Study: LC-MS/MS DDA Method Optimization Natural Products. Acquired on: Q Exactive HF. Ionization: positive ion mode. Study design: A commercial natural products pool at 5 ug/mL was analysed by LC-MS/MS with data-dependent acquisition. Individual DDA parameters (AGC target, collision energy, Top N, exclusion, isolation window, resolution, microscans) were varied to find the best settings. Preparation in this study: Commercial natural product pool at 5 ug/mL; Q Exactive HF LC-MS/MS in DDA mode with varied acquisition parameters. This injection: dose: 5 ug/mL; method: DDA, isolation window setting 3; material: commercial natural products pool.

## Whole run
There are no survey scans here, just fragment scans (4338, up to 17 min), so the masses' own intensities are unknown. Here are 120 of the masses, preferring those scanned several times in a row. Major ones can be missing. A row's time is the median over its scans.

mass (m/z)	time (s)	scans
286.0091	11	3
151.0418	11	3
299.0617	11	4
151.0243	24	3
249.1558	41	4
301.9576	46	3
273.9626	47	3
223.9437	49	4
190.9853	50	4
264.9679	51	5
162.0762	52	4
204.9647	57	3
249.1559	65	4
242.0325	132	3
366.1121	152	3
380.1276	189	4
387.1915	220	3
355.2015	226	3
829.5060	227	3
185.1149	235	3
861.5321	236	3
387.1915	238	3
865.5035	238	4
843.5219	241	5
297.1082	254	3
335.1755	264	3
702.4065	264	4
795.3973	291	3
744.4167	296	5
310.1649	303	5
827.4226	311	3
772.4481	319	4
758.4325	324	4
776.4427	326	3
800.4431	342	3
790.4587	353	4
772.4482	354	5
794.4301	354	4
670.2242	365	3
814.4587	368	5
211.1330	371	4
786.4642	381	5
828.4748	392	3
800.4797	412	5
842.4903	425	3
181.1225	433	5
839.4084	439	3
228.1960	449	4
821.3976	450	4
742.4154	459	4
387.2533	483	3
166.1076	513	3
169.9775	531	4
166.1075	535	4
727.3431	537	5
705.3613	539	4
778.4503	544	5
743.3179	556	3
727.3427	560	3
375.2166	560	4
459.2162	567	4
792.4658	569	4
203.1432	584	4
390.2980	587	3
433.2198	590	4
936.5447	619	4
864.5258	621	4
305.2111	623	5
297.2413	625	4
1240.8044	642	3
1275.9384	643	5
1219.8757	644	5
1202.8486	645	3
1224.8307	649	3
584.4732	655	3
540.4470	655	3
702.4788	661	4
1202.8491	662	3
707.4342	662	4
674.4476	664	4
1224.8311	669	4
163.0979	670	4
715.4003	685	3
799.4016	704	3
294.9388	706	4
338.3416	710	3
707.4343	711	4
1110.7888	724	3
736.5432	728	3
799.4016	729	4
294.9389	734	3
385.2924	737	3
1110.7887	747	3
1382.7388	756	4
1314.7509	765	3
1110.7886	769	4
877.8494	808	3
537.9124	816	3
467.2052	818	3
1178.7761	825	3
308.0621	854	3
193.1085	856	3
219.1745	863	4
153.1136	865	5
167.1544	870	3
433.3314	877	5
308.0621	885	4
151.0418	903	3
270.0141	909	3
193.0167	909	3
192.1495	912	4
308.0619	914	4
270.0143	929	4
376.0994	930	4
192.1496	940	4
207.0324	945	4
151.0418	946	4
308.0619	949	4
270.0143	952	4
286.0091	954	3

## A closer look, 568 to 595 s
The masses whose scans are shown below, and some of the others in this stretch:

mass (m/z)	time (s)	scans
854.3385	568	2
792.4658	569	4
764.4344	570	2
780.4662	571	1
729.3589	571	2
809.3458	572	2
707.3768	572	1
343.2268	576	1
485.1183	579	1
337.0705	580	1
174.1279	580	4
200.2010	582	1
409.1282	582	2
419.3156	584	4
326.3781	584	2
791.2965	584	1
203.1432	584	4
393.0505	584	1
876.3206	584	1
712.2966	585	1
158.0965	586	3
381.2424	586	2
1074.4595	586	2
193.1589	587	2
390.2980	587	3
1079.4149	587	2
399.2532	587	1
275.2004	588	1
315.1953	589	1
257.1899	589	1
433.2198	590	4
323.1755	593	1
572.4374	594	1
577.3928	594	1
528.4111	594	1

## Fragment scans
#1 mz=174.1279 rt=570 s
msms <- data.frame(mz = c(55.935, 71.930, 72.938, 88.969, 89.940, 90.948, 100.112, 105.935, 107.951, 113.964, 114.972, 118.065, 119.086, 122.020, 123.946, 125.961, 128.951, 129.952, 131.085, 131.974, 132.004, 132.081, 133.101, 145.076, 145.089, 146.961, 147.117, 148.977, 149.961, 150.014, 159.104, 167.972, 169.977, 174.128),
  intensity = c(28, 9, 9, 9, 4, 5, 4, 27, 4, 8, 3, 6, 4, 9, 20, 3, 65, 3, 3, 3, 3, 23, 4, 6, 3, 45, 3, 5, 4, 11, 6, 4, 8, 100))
Tentative composition C12H16N+. Some main peaks are unassigned, so the spectrum may be mixed.

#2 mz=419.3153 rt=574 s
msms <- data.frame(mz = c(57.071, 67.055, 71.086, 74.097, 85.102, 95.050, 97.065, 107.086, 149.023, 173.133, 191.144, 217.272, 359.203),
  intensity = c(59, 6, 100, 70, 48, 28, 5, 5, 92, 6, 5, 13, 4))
C26H43O4+; most likely C26H42O4 as [M+H]+. No structure assigned. (p = 0.93). Likely class: Benzene and substituted derivatives.
Peak assignments:
m/z 57.071 C4H9+
m/z 67.055 C5H7+
m/z 71.086 C5H11+
m/z 85.102 C6H13+
m/z 95.050 C6H7O+
m/z 97.065 C6H9O+
m/z 107.086 C8H11+
m/z 149.023 C8H5O3+
m/z 173.133 C13H17+
m/z 191.144 C13H19O+

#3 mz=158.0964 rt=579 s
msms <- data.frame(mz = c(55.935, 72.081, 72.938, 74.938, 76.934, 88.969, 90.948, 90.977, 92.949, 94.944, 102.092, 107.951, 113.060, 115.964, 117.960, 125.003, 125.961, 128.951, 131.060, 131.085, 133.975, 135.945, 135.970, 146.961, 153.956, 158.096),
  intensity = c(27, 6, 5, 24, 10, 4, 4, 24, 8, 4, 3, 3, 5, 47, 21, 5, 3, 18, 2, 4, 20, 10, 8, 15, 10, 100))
Fragments with one fitting formula: 131.085 C10H11+. Formula: undetermined. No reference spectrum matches.

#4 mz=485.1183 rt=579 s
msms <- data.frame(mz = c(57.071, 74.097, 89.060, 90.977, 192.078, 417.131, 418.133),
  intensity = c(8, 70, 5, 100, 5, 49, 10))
Fragments with one fitting formula: 89.060 C4H9O2+, 74.097 C4H12N+. Formula: undetermined. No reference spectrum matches.

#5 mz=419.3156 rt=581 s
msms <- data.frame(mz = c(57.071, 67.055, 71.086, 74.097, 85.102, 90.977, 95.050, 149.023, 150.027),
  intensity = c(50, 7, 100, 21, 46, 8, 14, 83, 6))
C26H43O4+; most likely C26H42O4 as [M+H]+. No structure assigned. (p = 0.96). Likely class: Benzene and substituted derivatives.
Peak assignments:
m/z 57.071 C4H9+
m/z 67.055 C5H7+
m/z 71.086 C5H11+
m/z 85.102 C6H13+
m/z 95.050 C6H7O+
m/z 149.023 C8H5O3+

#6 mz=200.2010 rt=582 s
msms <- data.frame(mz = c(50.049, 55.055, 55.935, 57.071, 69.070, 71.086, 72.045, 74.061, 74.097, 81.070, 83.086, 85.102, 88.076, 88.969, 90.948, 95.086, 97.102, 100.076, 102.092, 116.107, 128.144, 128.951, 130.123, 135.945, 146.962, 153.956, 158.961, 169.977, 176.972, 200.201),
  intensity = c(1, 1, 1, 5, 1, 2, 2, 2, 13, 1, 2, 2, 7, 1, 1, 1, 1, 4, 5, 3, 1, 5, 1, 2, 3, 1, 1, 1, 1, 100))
C12H26NO+; most likely C12H25NO as [M+H]+. No structure assigned. (p = 0.95).
Peak assignments:
m/z 55.055 C4H7+ loss of C8H19NO
m/z 57.071 C4H9+ loss of C8H17NO
m/z 69.070 C5H9+ loss of C7H17NO
m/z 71.086 C5H11+ loss of C7H15NO
m/z 72.045 C3H6NO+ loss of C9H20
m/z 74.061 C3H8NO+ loss of C9H18
m/z 74.097 C4H12N+ loss of C8H14O
m/z 81.070 C6H9+
m/z 83.086 C6H11+ loss of C6H15NO
m/z 85.102 C6H13+ loss of C6H13NO
m/z 88.076 C4H10NO+ loss of C8H16
m/z 95.086 C7H11+
m/z 97.102 C7H13+ loss of C5H13NO
m/z 100.076 C5H10NO+ loss of C7H16
m/z 102.092 C5H12NO+ loss of C7H14
m/z 116.107 C6H14NO+ loss of C6H12
m/z 128.144 C8H18N+ loss of C4H8O
m/z 130.123 C7H16NO+ loss of C5H10
m/z 200.201 precursor

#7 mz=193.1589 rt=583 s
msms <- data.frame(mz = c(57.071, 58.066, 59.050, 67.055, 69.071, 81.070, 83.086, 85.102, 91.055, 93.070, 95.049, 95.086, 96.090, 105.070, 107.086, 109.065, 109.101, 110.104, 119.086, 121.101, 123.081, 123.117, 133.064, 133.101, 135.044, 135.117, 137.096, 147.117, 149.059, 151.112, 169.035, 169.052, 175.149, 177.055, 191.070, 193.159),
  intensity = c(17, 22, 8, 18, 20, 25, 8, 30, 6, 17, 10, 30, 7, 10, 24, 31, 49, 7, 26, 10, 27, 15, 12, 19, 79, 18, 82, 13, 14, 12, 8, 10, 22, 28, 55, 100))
C13H21O+; most likely C13H20O as [M+H]+. No structure assigned. (p = 0.77).
Candidates for C13H20O [M+H]+, with the chance of each:
Ionone, CC(=O)C=CC1C(C)=CCCC1(C)C, p=11%
none of these, p=89%
Peak assignments:
m/z 57.071 C4H9+ loss of C9H12O
m/z 59.050 C3H7O+ loss of C10H14
m/z 67.055 C5H7+ loss of C8H14O
m/z 69.071 C5H9+ loss of C8H12O
m/z 81.070 C6H9+ loss of C7H12O
m/z 83.086 C6H11+ loss of C7H10O
m/z 85.102 C6H13+ loss of C7H8O
m/z 91.055 C7H7+ loss of C6H14O
m/z 93.070 C7H9+ loss of C6H12O
m/z 95.049 C6H7O+ loss of C7H14
m/z 95.086 C7H11+ loss of C6H10O
m/z 105.070 C8H9+ loss of C5H12O
m/z 107.086 C8H11+ loss of C5H10O
m/z 109.065 C7H9O+ loss of C6H12
m/z 109.101 C8H13+ loss of C5H8O
m/z 119.086 C9H11+ loss of C4H10O
m/z 121.101 C9H13+ loss of C4H8O
m/z 123.081 C8H11O+ loss of C5H10
m/z 123.117 C9H15+ loss of C4H6O
m/z 133.101 C10H13+ loss of C3H8O
m/z 135.117 C10H15+ loss of C3H6O
m/z 137.096 C9H13O+ loss of C4H8
m/z 147.117 C11H15+ loss of C2H6O
m/z 151.112 C10H15O+ loss of C3H6
m/z 175.149 C13H19+ loss of H2O
m/z 193.159 precursor

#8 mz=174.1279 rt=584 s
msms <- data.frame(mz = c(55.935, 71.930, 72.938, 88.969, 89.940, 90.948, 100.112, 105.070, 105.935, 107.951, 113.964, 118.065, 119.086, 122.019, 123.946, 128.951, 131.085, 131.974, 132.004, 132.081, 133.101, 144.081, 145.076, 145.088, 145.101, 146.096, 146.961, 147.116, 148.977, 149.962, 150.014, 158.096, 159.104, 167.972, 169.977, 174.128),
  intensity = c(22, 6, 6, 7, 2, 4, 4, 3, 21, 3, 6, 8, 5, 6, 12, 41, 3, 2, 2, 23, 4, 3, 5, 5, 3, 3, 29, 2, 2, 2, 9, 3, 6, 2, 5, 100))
Tentative composition C12H16N+.

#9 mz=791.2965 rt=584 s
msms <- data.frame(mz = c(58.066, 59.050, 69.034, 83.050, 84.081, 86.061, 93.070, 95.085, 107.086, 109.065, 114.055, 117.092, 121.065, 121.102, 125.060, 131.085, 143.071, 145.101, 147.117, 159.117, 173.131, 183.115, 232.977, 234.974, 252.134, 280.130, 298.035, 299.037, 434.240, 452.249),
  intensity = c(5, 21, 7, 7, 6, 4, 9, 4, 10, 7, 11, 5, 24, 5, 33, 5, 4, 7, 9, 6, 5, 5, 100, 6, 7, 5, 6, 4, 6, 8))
Tentative composition C41H53Cl2O11+. This ion alone may not settle the call. (p = 0.60).
Peak assignments:
m/z 59.050 C3H7O+
m/z 69.034 C4H5O+
m/z 83.050 C5H7O+
m/z 93.070 C7H9+
m/z 95.085 C7H11+
m/z 107.086 C8H11+
m/z 109.065 C7H9O+
m/z 117.092 C6H13O2+
m/z 121.065 C8H9O+
m/z 121.102 C9H13+
m/z 125.060 C7H9O2+
m/z 131.085 C10H11+
m/z 143.071 C7H11O3+
m/z 145.101 C11H13+
m/z 147.117 C11H15+
m/z 159.117 C12H15+
m/z 232.977 C9H7Cl2O3+

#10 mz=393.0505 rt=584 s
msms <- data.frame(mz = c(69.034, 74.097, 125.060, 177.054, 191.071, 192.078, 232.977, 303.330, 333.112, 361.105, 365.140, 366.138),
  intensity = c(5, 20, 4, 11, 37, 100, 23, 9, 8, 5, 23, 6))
C16H19Cl2O7+; most likely C16H18Cl2O7 as [M+H]+. No structure assigned. This scan alone may not settle the call. (p = 0.81).
Candidates for C16H20Cl2O8 [M+H-H2O]+, with the chance of each:
CCc1c(Cl)c(O)c(Cl)c(O)c1C(=O)OC1C(C)OC(O)C(OC)C1O, p=7%
CCc1c(Cl)c(O)c(Cl)c(O)c1C(=O)OC1C(O)C(C)OC(O)C1OC, p=4%
none of these, p=89%
Peak assignments:
m/z 69.034 C4H5O+
m/z 125.060 C7H9O2+
m/z 177.054 C10H9O3+
m/z 191.071 C11H11O3+
m/z 192.078 C11H12O3+•
m/z 232.977 C9H7Cl2O3+ loss of C7H12O4

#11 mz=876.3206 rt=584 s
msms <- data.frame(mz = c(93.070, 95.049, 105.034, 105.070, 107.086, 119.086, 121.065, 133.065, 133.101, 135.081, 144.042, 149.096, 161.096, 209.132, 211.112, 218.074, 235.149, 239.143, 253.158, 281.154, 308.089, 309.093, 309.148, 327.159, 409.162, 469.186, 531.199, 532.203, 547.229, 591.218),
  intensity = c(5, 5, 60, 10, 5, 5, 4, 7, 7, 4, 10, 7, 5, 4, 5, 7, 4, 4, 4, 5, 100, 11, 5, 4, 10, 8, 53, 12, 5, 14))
[M+Na]+ of C47H51NO14; best candidate, uncertain: Paclitaxel, CC(=O)OC1C(=O)C2(C)C(O)CC3OCC3(OC(C)=O)C2C(OC(=O)c2ccccc2)C2(O)CC(OC(=O)C(O)C(NC(=O)c3ccccc3)c3ccccc3)C(C)=C1C2(C)C. (p = 0.55). Likely class: Prenol lipids.
Candidates for C47H51NO14 [M+Na]+, with the chance of each:
Paclitaxel, CC(=O)OC1C(=O)C2(C)C(O)CC3OCC3(OC(C)=O)C2C(OC(=O)c2ccccc2)C2(O)CC(OC(=O)C(O)C(NC(=O)c3ccccc3)c3ccccc3)C(C)=C1C2(C)C, p=55%
CC(=O)OC1C(=O)C2(C)C(O)CC3OCC3(OC(=O)c3ccccc3)C2C(OC(C)=O)C2(O)CC(OC(=O)C(O)C(NC(=O)c3ccccc3)c3ccccc3)C(C)=C1C2(C)C, p=5%
CC(=O)OC1C(=O)C2(C)C(O)CC(OC(C)=O)C3(CO3)C2C(OC(=O)c2ccccc2)C2(O)CC(OC(=O)C(O)C(NC(=O)c3ccccc3)c3ccccc3)C(C)=C1C2(C)C, p=4%
none of these, p=36%
Peak assignments:
m/z 93.070 C7H9+
m/z 95.049 C6H7O+
m/z 105.034 C7H5O+
m/z 105.070 C8H9+
m/z 107.086 C8H11+
m/z 119.086 C9H11+
m/z 121.065 C8H9O+
m/z 133.065 C9H9O+
m/z 133.101 C10H13+
m/z 135.081 C9H11O+
m/z 144.042 C7H7NNaO+
m/z 149.096 C10H13O+
m/z 161.096 C11H13O+
m/z 209.132 C16H17+
m/z 211.112 C15H15O+
m/z 235.149 C18H19+
m/z 239.143 C17H19O+
m/z 253.158 C18H21O+
m/z 281.154 C19H21O2+
m/z 308.089 C16H15NNaO4+
m/z 327.159 C20H23O4+
m/z 409.162 C22H26NaO6+
m/z 531.199 C29H32NaO8+
m/z 547.229 C39H31O3+

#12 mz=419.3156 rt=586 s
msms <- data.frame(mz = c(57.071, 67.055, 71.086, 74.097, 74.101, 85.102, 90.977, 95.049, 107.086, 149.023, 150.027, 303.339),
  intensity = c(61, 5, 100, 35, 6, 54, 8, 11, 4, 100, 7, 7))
C26H43O4+; most likely C26H42O4 as [M+H]+. No structure assigned. (p = 0.96). Likely class: Benzene and substituted derivatives.
Peak assignments:
m/z 57.071 C4H9+
m/z 67.055 C5H7+
m/z 71.086 C5H11+
m/z 85.102 C6H13+
m/z 95.049 C6H7O+
m/z 107.086 C8H11+
m/z 149.023 C8H5O3+

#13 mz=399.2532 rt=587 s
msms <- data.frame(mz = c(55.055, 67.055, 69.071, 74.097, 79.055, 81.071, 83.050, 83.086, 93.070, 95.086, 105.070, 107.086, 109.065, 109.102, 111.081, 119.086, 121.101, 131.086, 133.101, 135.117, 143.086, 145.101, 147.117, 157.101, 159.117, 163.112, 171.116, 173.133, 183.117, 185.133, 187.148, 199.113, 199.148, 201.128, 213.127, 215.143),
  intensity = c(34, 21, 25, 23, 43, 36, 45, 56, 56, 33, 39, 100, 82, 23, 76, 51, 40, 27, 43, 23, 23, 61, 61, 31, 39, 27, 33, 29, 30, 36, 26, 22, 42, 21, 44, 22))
Composition C25H35O4+; not identified further. (p = 0.99).
Peak assignments:
m/z 55.055 C4H7+
m/z 67.055 C5H7+
m/z 69.071 C5H9+
m/z 79.055 C6H7+
m/z 81.071 C6H9+
m/z 83.050 C5H7O+
m/z 83.086 C6H11+
m/z 93.070 C7H9+
m/z 95.086 C7H11+
m/z 105.070 C8H9+
m/z 107.086 C8H11+
m/z 109.065 C7H9O+
m/z 109.102 C8H13+
m/z 111.081 C7H11O+
m/z 119.086 C9H11+
m/z 121.101 C9H13+
m/z 131.086 C10H11+
m/z 133.101 C10H13+
m/z 135.117 C10H15+
m/z 143.086 C11H11+
m/z 145.101 C11H13+
m/z 147.117 C11H15+
m/z 157.101 C12H13+
m/z 159.117 C12H15+
m/z 163.112 C11H15O+
m/z 171.116 C13H15+
m/z 173.133 C13H17+
m/z 183.117 C14H15+
m/z 185.133 C14H17+
m/z 187.148 C14H19+
m/z 199.113 C14H15O+
m/z 199.148 C15H19+
m/z 201.128 C14H17O+ loss of C11H18O3
m/z 213.127 C15H17O+ loss of C10H18O3
m/z 215.143 C15H19O+ loss of C10H16O3

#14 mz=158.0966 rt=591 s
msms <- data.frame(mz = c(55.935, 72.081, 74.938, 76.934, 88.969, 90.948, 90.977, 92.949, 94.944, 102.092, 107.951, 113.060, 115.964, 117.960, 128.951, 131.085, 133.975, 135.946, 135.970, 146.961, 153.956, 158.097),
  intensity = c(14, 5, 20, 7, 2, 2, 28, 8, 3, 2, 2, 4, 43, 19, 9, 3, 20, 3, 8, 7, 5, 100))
Tentative composition C11H12N+. Possibly formed in the source. Some main peaks are unassigned, so the spectrum may be mixed.

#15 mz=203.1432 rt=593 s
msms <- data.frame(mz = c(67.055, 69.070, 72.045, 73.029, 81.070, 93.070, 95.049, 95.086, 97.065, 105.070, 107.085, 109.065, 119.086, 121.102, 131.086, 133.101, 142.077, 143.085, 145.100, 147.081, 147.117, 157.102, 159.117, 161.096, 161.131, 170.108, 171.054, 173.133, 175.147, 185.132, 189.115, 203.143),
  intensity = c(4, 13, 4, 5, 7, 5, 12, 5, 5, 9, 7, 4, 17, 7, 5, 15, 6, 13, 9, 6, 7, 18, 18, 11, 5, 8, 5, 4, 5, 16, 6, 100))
Composition C14H19O+; not identified further. (p = 1.00).
Peak assignments:
m/z 67.055 C5H7+ loss of C9H12O
m/z 69.070 C5H9+ loss of C9H10O
m/z 81.070 C6H9+ loss of C8H10O
m/z 93.070 C7H9+ loss of C7H10O
m/z 95.049 C6H7O+ loss of C8H12
m/z 95.086 C7H11+ loss of C7H8O
m/z 97.065 C6H9O+ loss of C8H10
m/z 105.070 C8H9+ loss of C6H10O
m/z 107.085 C8H11+ loss of C6H8O
m/z 109.065 C7H9O+ loss of C7H10
m/z 119.086 C9H11+ loss of C5H8O
m/z 121.102 C9H13+ loss of C5H6O
m/z 131.086 C10H11+ loss of C4H8O
m/z 133.101 C10H13+ loss of C4H6O
m/z 142.077 C11H10+•
m/z 143.085 C11H11+ loss of C3H8O
m/z 147.081 C10H11O+ loss of C4H8
m/z 147.117 C11H15+ loss of C3H4O
m/z 157.102 C12H13+ loss of C2H6O
m/z 159.117 C12H15+ loss of C2H4O
m/z 161.096 C11H13O+ loss of C3H6
m/z 173.133 C13H17+ loss of CH2O
m/z 185.132 C14H17+ loss of H2O
m/z 203.143 precursor

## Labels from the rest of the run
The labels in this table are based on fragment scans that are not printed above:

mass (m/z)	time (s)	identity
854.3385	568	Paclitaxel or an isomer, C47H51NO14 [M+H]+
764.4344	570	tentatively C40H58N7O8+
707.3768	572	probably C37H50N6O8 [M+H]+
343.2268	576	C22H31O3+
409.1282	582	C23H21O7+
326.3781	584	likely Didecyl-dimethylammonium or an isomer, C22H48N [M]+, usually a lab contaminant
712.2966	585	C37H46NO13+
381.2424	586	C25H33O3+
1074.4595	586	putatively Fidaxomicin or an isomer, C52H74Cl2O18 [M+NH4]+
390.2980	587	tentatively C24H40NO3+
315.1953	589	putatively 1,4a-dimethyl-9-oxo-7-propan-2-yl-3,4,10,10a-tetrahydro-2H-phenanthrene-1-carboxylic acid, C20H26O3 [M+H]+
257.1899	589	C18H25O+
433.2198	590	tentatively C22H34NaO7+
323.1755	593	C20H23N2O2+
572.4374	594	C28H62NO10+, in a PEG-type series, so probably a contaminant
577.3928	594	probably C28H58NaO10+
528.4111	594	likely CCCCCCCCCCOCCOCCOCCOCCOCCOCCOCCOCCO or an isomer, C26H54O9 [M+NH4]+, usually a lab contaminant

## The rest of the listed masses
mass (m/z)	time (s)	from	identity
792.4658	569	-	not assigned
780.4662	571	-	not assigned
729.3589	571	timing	probably [M+Na]+ of the molecule that gives 707.3768 (C37H50N6O8)
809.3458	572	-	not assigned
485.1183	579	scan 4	not assigned
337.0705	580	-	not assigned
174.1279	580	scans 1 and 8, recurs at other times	tentatively C12H16N+ (the spectrum may be mixed) (perhaps background, or a peak's tail)
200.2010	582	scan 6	probably C12H25NO [M+H]+
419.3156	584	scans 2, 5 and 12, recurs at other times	probably C26H42O4 [M+H]+ (perhaps background, or a peak's tail)
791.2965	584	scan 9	tentatively C41H53Cl2O11+
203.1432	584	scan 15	C14H19O+
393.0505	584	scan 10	probably C16H18Cl2O7 [M+H]+
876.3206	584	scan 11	tentatively Paclitaxel, C47H51NO14 [M+Na]+
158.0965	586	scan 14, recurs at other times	tentatively C11H12N+ (the spectrum may be mixed) (perhaps background, or a peak's tail)
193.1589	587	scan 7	probably C13H20O [M+H]+
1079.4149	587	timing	probably [M+Na]+ of the molecule that gives 1074.4595 (putatively Fidaxomicin or an isomer)
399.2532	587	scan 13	C25H35O4+
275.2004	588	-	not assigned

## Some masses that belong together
- At 572 s, 2 masses probably come from one molecule, C37H50N6O8: 707.3768 [M+H]+ and 729.3589 [M+Na]+.
- At 586 s, 2 masses probably come from one molecule, putatively Fidaxomicin or an isomer (C52H74Cl2O18): 1074.4595 [M+NH4]+ and 1079.4149 [M+Na]+.